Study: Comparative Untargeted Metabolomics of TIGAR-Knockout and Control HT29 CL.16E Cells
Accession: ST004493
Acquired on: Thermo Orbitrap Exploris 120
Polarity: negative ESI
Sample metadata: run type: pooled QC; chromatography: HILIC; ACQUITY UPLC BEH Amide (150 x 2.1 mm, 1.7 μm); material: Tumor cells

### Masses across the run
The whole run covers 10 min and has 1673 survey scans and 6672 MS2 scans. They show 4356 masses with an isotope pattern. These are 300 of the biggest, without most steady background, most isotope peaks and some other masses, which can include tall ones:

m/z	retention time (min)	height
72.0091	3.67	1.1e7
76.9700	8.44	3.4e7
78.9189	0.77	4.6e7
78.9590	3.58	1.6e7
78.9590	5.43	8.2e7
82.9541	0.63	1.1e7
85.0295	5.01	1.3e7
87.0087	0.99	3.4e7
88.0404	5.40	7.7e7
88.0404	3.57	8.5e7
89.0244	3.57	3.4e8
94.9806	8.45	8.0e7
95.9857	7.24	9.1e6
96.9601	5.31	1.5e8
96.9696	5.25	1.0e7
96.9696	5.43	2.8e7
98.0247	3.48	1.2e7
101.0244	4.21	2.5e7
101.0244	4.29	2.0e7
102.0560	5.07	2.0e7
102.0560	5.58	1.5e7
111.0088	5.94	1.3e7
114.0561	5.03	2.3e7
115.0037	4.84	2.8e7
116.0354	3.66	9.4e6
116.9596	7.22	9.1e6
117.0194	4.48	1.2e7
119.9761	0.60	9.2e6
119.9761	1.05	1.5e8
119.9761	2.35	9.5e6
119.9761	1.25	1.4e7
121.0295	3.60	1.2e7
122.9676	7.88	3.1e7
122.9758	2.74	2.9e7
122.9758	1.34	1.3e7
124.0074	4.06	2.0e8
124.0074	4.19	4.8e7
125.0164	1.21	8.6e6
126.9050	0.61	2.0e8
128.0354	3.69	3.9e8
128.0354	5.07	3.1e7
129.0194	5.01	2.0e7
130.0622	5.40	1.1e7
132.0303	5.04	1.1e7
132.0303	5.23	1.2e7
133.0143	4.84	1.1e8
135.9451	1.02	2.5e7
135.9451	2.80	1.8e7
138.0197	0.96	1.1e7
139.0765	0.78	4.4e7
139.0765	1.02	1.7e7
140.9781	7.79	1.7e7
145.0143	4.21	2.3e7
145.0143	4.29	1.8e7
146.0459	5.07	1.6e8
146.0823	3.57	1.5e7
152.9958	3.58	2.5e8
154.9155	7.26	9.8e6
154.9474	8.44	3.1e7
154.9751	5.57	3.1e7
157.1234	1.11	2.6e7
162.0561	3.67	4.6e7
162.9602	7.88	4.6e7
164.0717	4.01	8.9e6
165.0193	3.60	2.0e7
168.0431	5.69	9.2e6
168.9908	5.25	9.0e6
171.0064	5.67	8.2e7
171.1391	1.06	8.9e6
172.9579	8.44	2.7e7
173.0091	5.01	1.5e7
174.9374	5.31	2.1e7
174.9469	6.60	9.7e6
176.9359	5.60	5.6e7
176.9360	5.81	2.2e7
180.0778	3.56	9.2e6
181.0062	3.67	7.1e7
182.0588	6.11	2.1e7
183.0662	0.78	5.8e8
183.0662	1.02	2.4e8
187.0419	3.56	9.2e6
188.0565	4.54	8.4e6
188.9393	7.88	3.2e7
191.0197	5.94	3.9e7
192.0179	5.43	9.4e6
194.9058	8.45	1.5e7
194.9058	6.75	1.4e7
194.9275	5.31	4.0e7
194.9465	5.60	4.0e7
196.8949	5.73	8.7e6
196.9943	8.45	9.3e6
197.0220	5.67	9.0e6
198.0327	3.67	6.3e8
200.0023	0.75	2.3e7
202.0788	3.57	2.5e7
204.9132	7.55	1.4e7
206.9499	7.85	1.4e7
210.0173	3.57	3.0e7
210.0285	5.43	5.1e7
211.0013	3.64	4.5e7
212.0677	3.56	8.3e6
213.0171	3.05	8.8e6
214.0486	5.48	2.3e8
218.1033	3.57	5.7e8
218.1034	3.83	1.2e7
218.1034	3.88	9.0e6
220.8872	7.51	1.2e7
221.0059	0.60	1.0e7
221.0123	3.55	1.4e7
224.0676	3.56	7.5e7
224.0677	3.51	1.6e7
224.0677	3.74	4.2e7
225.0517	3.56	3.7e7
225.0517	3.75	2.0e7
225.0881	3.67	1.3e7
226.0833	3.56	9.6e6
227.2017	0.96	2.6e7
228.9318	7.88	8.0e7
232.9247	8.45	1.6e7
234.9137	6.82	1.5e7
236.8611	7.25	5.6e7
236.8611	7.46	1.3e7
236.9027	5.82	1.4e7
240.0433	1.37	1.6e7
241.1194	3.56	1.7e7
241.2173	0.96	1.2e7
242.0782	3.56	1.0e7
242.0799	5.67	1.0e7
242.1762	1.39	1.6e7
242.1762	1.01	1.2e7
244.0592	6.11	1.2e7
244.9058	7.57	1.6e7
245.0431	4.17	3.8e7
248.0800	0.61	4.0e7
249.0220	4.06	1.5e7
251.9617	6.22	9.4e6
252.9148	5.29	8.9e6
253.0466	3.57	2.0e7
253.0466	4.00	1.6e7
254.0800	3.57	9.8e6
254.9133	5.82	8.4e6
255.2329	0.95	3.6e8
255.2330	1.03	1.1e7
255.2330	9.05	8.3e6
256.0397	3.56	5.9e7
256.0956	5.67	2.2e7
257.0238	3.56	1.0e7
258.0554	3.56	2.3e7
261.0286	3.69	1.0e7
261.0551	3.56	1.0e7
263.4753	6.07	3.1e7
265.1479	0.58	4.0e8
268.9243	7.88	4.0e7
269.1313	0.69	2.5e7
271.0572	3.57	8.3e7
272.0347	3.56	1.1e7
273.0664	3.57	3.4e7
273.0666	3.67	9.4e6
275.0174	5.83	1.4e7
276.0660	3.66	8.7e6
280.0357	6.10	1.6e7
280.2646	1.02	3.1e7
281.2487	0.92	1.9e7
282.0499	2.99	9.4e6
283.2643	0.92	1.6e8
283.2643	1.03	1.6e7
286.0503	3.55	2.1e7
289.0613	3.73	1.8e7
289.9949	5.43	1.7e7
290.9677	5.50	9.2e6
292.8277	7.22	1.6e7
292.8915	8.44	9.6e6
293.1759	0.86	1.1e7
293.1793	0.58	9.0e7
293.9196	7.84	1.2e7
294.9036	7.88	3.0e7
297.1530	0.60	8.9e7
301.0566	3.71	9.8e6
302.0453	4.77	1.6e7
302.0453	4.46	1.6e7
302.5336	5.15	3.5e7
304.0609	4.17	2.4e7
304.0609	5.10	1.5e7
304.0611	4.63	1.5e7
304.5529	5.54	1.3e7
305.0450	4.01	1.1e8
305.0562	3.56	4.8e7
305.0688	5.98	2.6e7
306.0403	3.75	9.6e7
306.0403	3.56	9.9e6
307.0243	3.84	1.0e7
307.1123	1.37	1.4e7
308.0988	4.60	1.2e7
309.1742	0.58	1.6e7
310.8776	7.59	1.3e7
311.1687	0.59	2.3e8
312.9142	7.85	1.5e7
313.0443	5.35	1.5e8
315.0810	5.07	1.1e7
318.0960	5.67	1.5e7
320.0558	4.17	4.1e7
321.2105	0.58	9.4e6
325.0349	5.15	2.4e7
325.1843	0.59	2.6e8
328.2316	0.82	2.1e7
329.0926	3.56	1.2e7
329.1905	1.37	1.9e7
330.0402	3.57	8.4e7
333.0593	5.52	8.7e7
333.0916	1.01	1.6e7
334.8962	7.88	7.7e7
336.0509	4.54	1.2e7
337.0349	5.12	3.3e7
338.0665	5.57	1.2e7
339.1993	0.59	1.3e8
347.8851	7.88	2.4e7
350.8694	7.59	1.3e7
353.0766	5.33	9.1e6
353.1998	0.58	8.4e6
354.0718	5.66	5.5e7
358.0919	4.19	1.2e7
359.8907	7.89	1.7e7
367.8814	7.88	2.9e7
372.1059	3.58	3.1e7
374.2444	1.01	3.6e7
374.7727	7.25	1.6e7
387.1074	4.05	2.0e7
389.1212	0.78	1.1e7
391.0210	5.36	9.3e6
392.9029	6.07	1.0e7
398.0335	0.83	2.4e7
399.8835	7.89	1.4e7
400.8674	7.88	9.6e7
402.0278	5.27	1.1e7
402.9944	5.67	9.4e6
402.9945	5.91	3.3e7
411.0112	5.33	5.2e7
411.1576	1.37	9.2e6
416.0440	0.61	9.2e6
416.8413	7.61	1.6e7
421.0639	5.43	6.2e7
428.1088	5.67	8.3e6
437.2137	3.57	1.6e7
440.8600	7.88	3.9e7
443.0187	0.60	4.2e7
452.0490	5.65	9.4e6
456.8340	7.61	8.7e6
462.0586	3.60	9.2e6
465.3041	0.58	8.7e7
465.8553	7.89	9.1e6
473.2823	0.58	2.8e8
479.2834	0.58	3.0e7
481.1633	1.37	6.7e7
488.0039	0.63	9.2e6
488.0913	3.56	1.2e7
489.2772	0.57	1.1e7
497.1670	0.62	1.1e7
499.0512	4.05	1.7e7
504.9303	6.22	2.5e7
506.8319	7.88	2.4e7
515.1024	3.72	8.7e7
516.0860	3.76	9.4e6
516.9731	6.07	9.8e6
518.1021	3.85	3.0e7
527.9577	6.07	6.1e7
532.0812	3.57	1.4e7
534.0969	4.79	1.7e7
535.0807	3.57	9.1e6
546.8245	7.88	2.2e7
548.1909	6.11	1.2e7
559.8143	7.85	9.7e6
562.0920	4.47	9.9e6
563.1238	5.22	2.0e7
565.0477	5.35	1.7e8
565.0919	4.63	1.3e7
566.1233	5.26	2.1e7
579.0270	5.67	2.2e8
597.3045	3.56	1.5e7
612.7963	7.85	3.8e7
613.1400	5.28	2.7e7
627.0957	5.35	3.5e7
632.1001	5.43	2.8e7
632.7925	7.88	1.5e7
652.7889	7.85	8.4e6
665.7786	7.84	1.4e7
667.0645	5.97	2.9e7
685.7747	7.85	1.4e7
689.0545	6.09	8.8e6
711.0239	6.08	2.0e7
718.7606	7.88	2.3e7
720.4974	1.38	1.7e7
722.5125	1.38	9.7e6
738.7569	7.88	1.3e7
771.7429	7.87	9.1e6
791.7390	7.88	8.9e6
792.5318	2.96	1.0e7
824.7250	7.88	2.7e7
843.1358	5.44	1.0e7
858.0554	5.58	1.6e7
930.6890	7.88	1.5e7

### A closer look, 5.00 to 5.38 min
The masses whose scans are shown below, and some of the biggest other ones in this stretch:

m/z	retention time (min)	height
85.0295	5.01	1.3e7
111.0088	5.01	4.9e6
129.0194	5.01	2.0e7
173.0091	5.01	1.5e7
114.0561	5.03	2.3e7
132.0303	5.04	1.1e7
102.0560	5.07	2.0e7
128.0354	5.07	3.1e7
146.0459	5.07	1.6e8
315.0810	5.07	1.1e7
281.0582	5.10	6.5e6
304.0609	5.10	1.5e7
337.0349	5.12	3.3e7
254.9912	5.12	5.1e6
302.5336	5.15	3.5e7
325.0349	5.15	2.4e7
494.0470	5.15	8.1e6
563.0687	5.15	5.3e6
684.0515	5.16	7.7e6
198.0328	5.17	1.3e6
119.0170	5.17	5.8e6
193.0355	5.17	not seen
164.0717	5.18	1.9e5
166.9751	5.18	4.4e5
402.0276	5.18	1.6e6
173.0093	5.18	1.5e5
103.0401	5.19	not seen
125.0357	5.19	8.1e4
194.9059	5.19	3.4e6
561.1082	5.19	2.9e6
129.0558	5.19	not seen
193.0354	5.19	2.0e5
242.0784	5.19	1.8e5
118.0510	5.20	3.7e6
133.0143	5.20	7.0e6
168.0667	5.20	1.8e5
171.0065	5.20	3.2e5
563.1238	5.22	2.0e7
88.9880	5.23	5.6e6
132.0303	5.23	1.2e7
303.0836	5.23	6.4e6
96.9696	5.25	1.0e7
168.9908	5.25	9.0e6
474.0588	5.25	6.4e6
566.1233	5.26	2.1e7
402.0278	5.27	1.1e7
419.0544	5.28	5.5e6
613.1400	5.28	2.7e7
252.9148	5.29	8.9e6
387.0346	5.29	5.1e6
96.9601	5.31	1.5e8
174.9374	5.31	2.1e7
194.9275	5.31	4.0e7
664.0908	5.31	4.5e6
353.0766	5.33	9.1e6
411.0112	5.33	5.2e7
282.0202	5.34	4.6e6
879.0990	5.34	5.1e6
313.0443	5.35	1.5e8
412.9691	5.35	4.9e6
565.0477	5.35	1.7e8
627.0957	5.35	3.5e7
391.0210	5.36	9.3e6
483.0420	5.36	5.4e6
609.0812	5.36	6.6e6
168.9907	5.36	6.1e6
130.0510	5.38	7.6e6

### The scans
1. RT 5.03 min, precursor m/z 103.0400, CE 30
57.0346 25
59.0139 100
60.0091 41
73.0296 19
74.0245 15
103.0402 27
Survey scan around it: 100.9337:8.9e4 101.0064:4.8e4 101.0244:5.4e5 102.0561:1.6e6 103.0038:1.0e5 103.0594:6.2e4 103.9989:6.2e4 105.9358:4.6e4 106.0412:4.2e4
Ion formula C4H7O3-; adduct and structure open. (p = 1.00).
Peak assignments: 103.0402 = C4H7O3- precursor; 73.0296 = C3H5O2- (CH2O lost); 59.0139 = C2H3O2- (C2H4O lost); 57.0346 = C3H5O- (CH2O2 lost)

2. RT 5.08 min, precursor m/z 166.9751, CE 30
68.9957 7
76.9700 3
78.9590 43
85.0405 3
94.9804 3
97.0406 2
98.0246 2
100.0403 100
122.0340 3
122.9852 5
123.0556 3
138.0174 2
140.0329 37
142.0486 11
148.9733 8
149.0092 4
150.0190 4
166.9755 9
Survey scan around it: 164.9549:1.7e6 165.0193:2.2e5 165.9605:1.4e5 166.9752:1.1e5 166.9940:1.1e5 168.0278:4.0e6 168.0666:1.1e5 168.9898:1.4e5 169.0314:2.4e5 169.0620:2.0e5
Likely formula C3H5O6P ([M-H]-, ion C3H4O6P-). Some main peaks are unassigned, so the spectrum may be mixed.

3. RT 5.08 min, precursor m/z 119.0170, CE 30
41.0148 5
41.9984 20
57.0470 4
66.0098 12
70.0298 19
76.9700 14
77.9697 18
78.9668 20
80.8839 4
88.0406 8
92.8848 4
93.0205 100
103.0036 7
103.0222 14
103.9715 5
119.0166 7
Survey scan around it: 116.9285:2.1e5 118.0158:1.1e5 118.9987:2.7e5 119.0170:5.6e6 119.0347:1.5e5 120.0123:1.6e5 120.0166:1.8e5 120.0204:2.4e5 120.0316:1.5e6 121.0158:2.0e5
Precursor loses C3H6 to 76.9700. Formula: undetermined. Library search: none.

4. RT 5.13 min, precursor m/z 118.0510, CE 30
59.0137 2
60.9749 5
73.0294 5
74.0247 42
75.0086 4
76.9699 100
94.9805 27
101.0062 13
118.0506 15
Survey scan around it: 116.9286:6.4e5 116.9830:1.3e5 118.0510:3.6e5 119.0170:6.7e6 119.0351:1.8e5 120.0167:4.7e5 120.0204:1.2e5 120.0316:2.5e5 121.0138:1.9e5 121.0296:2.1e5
Ion formula probably C4H8NO3-. Some main peaks are unassigned, so the spectrum may be mixed.

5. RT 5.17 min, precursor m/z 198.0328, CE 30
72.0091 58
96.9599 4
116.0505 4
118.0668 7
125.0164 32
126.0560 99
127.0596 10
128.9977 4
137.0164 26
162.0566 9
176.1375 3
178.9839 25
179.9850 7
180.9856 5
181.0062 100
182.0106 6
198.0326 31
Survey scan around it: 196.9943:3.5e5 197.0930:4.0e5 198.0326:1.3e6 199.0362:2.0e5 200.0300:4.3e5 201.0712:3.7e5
Likely formula C9H10ClNO2 ([M-H]-, ion C9H9ClNO2-). (p = 0.99). Class: Carboxylic acids and derivatives.
Candidates for C9H10ClNO2 [M-H]-, with the chance of each: 2-Chloro-phenylalanine, NC(Cc1ccccc1Cl)C(=O)O (0.59); 3-chloro-phenylalanine, NC(Cc1cccc(Cl)c1)C(=O)O (0.04); other (0.37)
Peak assignments: 198.0326 = C9H9ClNO2- precursor; 181.0062 = C9H6ClO2- (NH3 lost); 162.0566 = C9H8NO2- (HCl lost); 137.0164 = C8H6Cl- (CH3NO2 lost); 126.0560 = C6H8NO2- (C3HCl lost); 125.0164 = C7H6Cl- (C2H3NO2 lost); 118.0668 = C8H8N- (CHClO2 lost); 116.0505 = C8H6N- (CH3ClO2 lost); 72.0091 = C2H2NO2-

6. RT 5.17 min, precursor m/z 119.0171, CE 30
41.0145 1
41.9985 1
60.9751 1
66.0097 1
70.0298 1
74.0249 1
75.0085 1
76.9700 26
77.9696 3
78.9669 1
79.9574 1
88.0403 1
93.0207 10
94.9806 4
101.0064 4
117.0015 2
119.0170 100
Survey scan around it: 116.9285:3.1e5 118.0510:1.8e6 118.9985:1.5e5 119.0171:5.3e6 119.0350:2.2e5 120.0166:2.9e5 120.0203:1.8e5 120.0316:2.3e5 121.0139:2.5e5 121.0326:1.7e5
Precursor loses H2O to 101.0064, C3H6 to 76.9700. Formula: undetermined. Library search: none.

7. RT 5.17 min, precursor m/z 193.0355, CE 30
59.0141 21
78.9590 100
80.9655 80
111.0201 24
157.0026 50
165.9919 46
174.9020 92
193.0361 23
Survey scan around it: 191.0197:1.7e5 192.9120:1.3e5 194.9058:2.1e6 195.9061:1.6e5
Likely inorganic or metal-containing ion. (p = 0.80)

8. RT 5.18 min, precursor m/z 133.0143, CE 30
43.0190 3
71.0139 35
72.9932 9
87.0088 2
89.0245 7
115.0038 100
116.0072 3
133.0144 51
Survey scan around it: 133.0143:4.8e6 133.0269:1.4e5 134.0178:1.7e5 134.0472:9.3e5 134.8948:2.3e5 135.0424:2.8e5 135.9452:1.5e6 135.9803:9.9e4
[M-H]- of Malic acid (C4H6O5); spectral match. O=C(O)CC(O)C(=O)O.
Peak assignments: 133.0144 = C4H5O5- precursor; 115.0038 = C4H3O4- (H2O lost); 89.0245 = C3H5O3- (CO2 lost); 87.0088 = C3H3O3- (CH2O2 lost); 72.9932 = C2HO3- (C2H4O2 lost); 71.0139 = C3H3O2- (CH2O3 lost); 43.0190 = C2H3O- (C2H2O4 lost)

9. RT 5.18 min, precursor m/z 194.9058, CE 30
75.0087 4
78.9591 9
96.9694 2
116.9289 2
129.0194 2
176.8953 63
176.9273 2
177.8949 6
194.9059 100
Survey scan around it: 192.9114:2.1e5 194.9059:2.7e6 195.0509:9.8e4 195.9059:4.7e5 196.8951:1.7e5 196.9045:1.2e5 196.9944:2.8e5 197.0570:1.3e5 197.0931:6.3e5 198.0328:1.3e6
Likely inorganic or metal-containing ion. (p = 0.80)

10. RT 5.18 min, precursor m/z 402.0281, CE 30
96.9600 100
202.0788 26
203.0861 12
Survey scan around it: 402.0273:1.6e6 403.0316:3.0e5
Formula: undetermined. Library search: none.

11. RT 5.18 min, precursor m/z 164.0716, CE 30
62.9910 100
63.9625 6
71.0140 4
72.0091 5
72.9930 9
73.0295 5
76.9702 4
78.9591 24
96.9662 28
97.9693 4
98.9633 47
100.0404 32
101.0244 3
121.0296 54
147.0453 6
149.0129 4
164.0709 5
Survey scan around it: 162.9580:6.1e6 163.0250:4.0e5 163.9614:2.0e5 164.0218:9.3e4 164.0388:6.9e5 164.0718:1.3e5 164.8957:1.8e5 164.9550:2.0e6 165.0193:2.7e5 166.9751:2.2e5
Ion formula probably C9H10NO2-. The call may need more than this one scan. The spectrum may be mixed.

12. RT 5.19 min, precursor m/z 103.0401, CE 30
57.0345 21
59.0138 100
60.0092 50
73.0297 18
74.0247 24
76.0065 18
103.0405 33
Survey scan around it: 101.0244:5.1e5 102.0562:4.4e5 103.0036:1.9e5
Ion formula C4H7O3-; adduct and structure open. (p = 1.00).
Peak assignments: 103.0405 = C4H7O3- precursor; 73.0297 = C3H5O2- (CH2O lost); 59.0138 = C2H3O2- (C2H4O lost); 57.0345 = C3H5O- (CH2O2 lost)

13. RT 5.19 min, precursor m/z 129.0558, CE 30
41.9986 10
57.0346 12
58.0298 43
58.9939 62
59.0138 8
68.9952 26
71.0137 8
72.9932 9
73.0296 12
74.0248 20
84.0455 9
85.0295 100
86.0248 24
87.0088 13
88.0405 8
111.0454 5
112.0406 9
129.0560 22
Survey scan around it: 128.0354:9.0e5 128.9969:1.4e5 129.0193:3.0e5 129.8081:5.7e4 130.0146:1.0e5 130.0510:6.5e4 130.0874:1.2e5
Ion formula C6H9O3-; adduct and structure open.

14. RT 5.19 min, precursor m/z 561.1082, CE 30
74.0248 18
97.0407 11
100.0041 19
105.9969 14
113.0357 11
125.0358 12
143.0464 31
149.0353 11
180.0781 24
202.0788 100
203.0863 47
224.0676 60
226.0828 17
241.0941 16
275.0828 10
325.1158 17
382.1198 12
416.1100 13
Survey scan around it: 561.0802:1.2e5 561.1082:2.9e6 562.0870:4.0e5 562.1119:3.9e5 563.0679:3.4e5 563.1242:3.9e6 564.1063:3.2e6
Ion formula probably C19H25N6O10S2-. This ion alone may not settle the call. (p = 0.65).
Peak assignments: 382.1198 = C15H20N5O5S-; 226.0828 = C9H12N3O4-; 224.0676 = C9H10N3O4-; 180.0781 = C8H10N3O2-; 149.0353 = C7H5N2O2-; 143.0464 = C5H7N2O3-; 125.0358 = C5H5N2O2-; 113.0357 = C4H5N2O2-; 105.9969 = C2H4NO2S-; 100.0041 = C3H2NO3-; 97.0407 = C4H5N2O-; 74.0248 = C2H4NO2-

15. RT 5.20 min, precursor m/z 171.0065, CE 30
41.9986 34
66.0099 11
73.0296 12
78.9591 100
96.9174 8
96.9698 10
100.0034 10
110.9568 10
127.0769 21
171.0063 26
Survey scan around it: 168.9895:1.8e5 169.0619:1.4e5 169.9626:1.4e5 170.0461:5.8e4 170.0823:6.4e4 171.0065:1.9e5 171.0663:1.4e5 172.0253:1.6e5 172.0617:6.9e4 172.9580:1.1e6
Ion formula C3H8O6P-; adduct and structure open. May be an in-source fragment. (p = 0.90).
Peak assignments: 171.0063 = C3H8O6P- precursor; 96.9698 = H2O4P- (C3H6O2 lost); 78.9591 = O3P- (C3H8O3 lost); 73.0296 = C3H5O2- (H3PO4 lost)

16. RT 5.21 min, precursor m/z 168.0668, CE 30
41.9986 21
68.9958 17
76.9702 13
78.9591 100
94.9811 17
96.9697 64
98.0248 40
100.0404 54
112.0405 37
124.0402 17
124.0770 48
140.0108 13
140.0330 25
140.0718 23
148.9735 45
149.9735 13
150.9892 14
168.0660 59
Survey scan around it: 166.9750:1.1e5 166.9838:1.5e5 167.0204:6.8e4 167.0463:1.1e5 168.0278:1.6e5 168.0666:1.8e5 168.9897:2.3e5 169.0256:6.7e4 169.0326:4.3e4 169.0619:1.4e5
Ion formula probably C8H10NO3-.

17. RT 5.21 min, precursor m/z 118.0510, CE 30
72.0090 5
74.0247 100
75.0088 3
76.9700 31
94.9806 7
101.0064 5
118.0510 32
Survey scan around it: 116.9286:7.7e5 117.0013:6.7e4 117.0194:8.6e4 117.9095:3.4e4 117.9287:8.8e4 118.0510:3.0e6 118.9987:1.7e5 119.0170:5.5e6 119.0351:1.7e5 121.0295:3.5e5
By mass alone: 74.0247 C2H4NO2-, 72.0090 C2H2NO2-. Formula: undetermined. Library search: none.

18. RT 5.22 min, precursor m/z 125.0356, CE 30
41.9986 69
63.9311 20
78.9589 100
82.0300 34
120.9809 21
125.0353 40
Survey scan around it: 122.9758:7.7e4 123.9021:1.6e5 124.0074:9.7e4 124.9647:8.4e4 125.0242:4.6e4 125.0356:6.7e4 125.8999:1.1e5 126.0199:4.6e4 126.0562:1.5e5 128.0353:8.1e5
Comes out with scan 14, which has this ion among its fragments, so it may be a piece formed before the scan. Going by this scan only: Ion formula C5H5N2O2-; adduct and structure open. The spectrum may be mixed.

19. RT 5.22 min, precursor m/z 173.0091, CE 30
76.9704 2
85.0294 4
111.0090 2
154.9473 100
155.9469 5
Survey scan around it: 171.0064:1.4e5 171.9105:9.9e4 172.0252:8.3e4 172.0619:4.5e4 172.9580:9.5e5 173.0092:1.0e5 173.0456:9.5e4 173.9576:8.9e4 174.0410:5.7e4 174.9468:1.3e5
Ion formula C6H5O6-; adduct and structure open. This scan alone may not settle the call. Some main peaks are unassigned, so the spectrum may be mixed. The spectrum may be mixed.

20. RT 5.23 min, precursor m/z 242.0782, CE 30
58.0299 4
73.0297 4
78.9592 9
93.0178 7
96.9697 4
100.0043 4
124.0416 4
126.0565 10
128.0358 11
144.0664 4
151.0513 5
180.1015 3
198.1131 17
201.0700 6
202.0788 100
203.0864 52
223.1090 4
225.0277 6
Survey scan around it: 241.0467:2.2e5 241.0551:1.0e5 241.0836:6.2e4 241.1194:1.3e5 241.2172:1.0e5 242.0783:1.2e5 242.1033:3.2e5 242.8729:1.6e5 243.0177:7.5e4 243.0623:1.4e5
By mass alone: 128.0358 C5H6NO3-, 126.0565 C6H8NO2-. Formula: undetermined. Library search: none. The spectrum may be mixed.

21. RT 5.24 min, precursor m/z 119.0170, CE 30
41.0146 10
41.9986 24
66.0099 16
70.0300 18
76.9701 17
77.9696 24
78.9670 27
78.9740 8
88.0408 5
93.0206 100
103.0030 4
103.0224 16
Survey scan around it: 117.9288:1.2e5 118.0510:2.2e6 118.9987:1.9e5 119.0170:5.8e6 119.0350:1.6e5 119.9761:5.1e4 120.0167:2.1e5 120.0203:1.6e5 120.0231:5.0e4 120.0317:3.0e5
Precursor loses C3H6 to 76.9701. Formula: undetermined. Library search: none.

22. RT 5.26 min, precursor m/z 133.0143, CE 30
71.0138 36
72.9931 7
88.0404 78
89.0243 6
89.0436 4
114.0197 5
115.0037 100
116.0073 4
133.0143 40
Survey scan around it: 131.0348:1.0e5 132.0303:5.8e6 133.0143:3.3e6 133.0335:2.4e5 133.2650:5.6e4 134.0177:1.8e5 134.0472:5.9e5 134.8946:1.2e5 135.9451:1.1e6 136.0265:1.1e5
Ion formula C4H5O5-; adduct and structure open. (p = 1.00).
Peak assignments: 133.0143 = C4H5O5- precursor; 115.0037 = C4H3O4- (H2O lost); 89.0243 = C3H5O3- (CO2 lost); 72.9931 = C2HO3- (C2H4O2 lost); 71.0138 = C3H3O2- (CH2O3 lost)

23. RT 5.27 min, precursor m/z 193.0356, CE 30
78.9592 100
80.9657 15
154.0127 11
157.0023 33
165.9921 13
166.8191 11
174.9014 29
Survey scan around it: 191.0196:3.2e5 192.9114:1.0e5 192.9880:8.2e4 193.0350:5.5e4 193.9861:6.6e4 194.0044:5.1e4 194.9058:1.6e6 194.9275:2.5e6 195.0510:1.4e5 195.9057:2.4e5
Elutes with scan 8, and the two masses fit one molecule, C4H6O5, as [M-H]- there and [M+CH3COO]- here. From this scan alone: Likely inorganic or metal-containing ion. (p = 0.80) The spectrum may be mixed.

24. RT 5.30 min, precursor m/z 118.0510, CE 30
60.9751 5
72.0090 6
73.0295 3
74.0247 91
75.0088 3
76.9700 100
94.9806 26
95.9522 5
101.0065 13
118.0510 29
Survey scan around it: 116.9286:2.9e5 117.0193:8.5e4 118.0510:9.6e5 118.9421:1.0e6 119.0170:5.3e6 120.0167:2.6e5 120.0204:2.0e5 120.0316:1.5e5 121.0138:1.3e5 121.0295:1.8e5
Ion formula probably C4H8NO3-. Some main peaks are unassigned, so the spectrum may be mixed.

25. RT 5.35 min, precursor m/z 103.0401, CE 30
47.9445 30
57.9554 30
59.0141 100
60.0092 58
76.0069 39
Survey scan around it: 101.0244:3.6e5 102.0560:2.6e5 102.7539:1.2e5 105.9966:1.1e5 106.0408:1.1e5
Ion formula C4H7O3-; adduct and structure open.

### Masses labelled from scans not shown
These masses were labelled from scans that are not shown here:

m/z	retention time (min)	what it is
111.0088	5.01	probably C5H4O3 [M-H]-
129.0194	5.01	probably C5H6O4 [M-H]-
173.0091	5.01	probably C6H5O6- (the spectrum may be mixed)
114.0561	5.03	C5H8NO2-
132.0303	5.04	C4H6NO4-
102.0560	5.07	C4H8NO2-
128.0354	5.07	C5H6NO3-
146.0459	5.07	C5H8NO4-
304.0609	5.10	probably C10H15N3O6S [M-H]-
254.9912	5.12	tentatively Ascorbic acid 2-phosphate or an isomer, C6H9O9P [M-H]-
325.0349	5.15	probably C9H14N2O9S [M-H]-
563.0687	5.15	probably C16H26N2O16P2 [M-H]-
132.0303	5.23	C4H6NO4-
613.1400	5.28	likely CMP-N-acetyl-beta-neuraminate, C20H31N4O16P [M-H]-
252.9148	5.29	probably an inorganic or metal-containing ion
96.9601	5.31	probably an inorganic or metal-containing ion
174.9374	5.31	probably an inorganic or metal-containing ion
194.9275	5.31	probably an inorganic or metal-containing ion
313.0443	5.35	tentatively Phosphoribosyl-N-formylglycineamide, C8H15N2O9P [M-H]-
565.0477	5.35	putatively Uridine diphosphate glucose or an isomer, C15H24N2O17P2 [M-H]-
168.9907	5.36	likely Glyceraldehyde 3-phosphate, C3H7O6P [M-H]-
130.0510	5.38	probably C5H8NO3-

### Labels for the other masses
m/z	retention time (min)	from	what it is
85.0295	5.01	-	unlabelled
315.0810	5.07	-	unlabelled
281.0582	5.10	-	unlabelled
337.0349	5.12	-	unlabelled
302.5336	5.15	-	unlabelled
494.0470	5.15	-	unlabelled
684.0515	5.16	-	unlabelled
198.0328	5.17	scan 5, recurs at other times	probably C9H10ClNO2 [M-H]- (perhaps background, or a peak's tail)
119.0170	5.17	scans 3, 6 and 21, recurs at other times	unlabelled (perhaps background, or a peak's tail)
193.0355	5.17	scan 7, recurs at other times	probably an inorganic or metal-containing ion (not in the survey scan, so doubtful) (perhaps background, or a peak's tail)
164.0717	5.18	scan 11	tentatively C9H10NO2- (the spectrum may be mixed)
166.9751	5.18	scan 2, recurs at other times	probably C3H5O6P [M-H]- (the spectrum may be mixed) (perhaps background, or a peak's tail)
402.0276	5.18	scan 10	unlabelled
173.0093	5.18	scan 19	probably C6H5O6- (the spectrum may be mixed)
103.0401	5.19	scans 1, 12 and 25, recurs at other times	C4H7O3- (not in the survey scan, so doubtful) (perhaps background, or a peak's tail)
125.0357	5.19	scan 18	probably C5H5N2O2- (the spectrum may be mixed)
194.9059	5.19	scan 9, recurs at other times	probably an inorganic or metal-containing ion (perhaps background, or a peak's tail)
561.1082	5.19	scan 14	tentatively C19H25N6O10S2-
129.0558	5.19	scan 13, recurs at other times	probably C6H9O3- (not in the survey scan, so doubtful) (perhaps background, or a peak's tail)
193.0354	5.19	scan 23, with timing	probably [M+CH3COO]- of the molecule that gives 133.0143 (putatively Malic acid)
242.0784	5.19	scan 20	unlabelled
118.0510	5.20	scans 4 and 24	tentatively C4H8NO3- (the spectrum may be mixed)
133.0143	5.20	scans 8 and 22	putatively Malic acid, C4H6O5 [M-H]-
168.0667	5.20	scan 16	tentatively C8H10NO3-
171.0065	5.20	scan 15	C3H8O6P-
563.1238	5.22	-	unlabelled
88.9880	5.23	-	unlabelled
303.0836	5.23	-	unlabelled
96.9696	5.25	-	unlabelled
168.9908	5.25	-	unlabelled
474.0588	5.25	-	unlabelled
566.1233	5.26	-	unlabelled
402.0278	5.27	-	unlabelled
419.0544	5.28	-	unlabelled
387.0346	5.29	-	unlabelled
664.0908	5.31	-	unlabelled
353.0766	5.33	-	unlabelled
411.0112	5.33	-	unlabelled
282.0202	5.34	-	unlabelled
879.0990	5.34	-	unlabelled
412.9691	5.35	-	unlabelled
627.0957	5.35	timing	probably [2M-H]- of the molecule that gives 313.0443 (tentatively Phosphoribosyl-N-formylglycineamide)
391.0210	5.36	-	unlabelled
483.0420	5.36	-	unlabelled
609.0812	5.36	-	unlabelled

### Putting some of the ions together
- At 5.20 min, 2 masses probably come from one molecule, putatively Malic acid (C4H6O5): 133.0143 [M-H]- and 193.0354 [M+CH3COO]-.
- At 5.35 min, 2 masses probably come from one molecule, tentatively Phosphoribosyl-N-formylglycineamide (C8H15N2O9P): 313.0443 [M-H]- and 627.0957 [2M-H]-.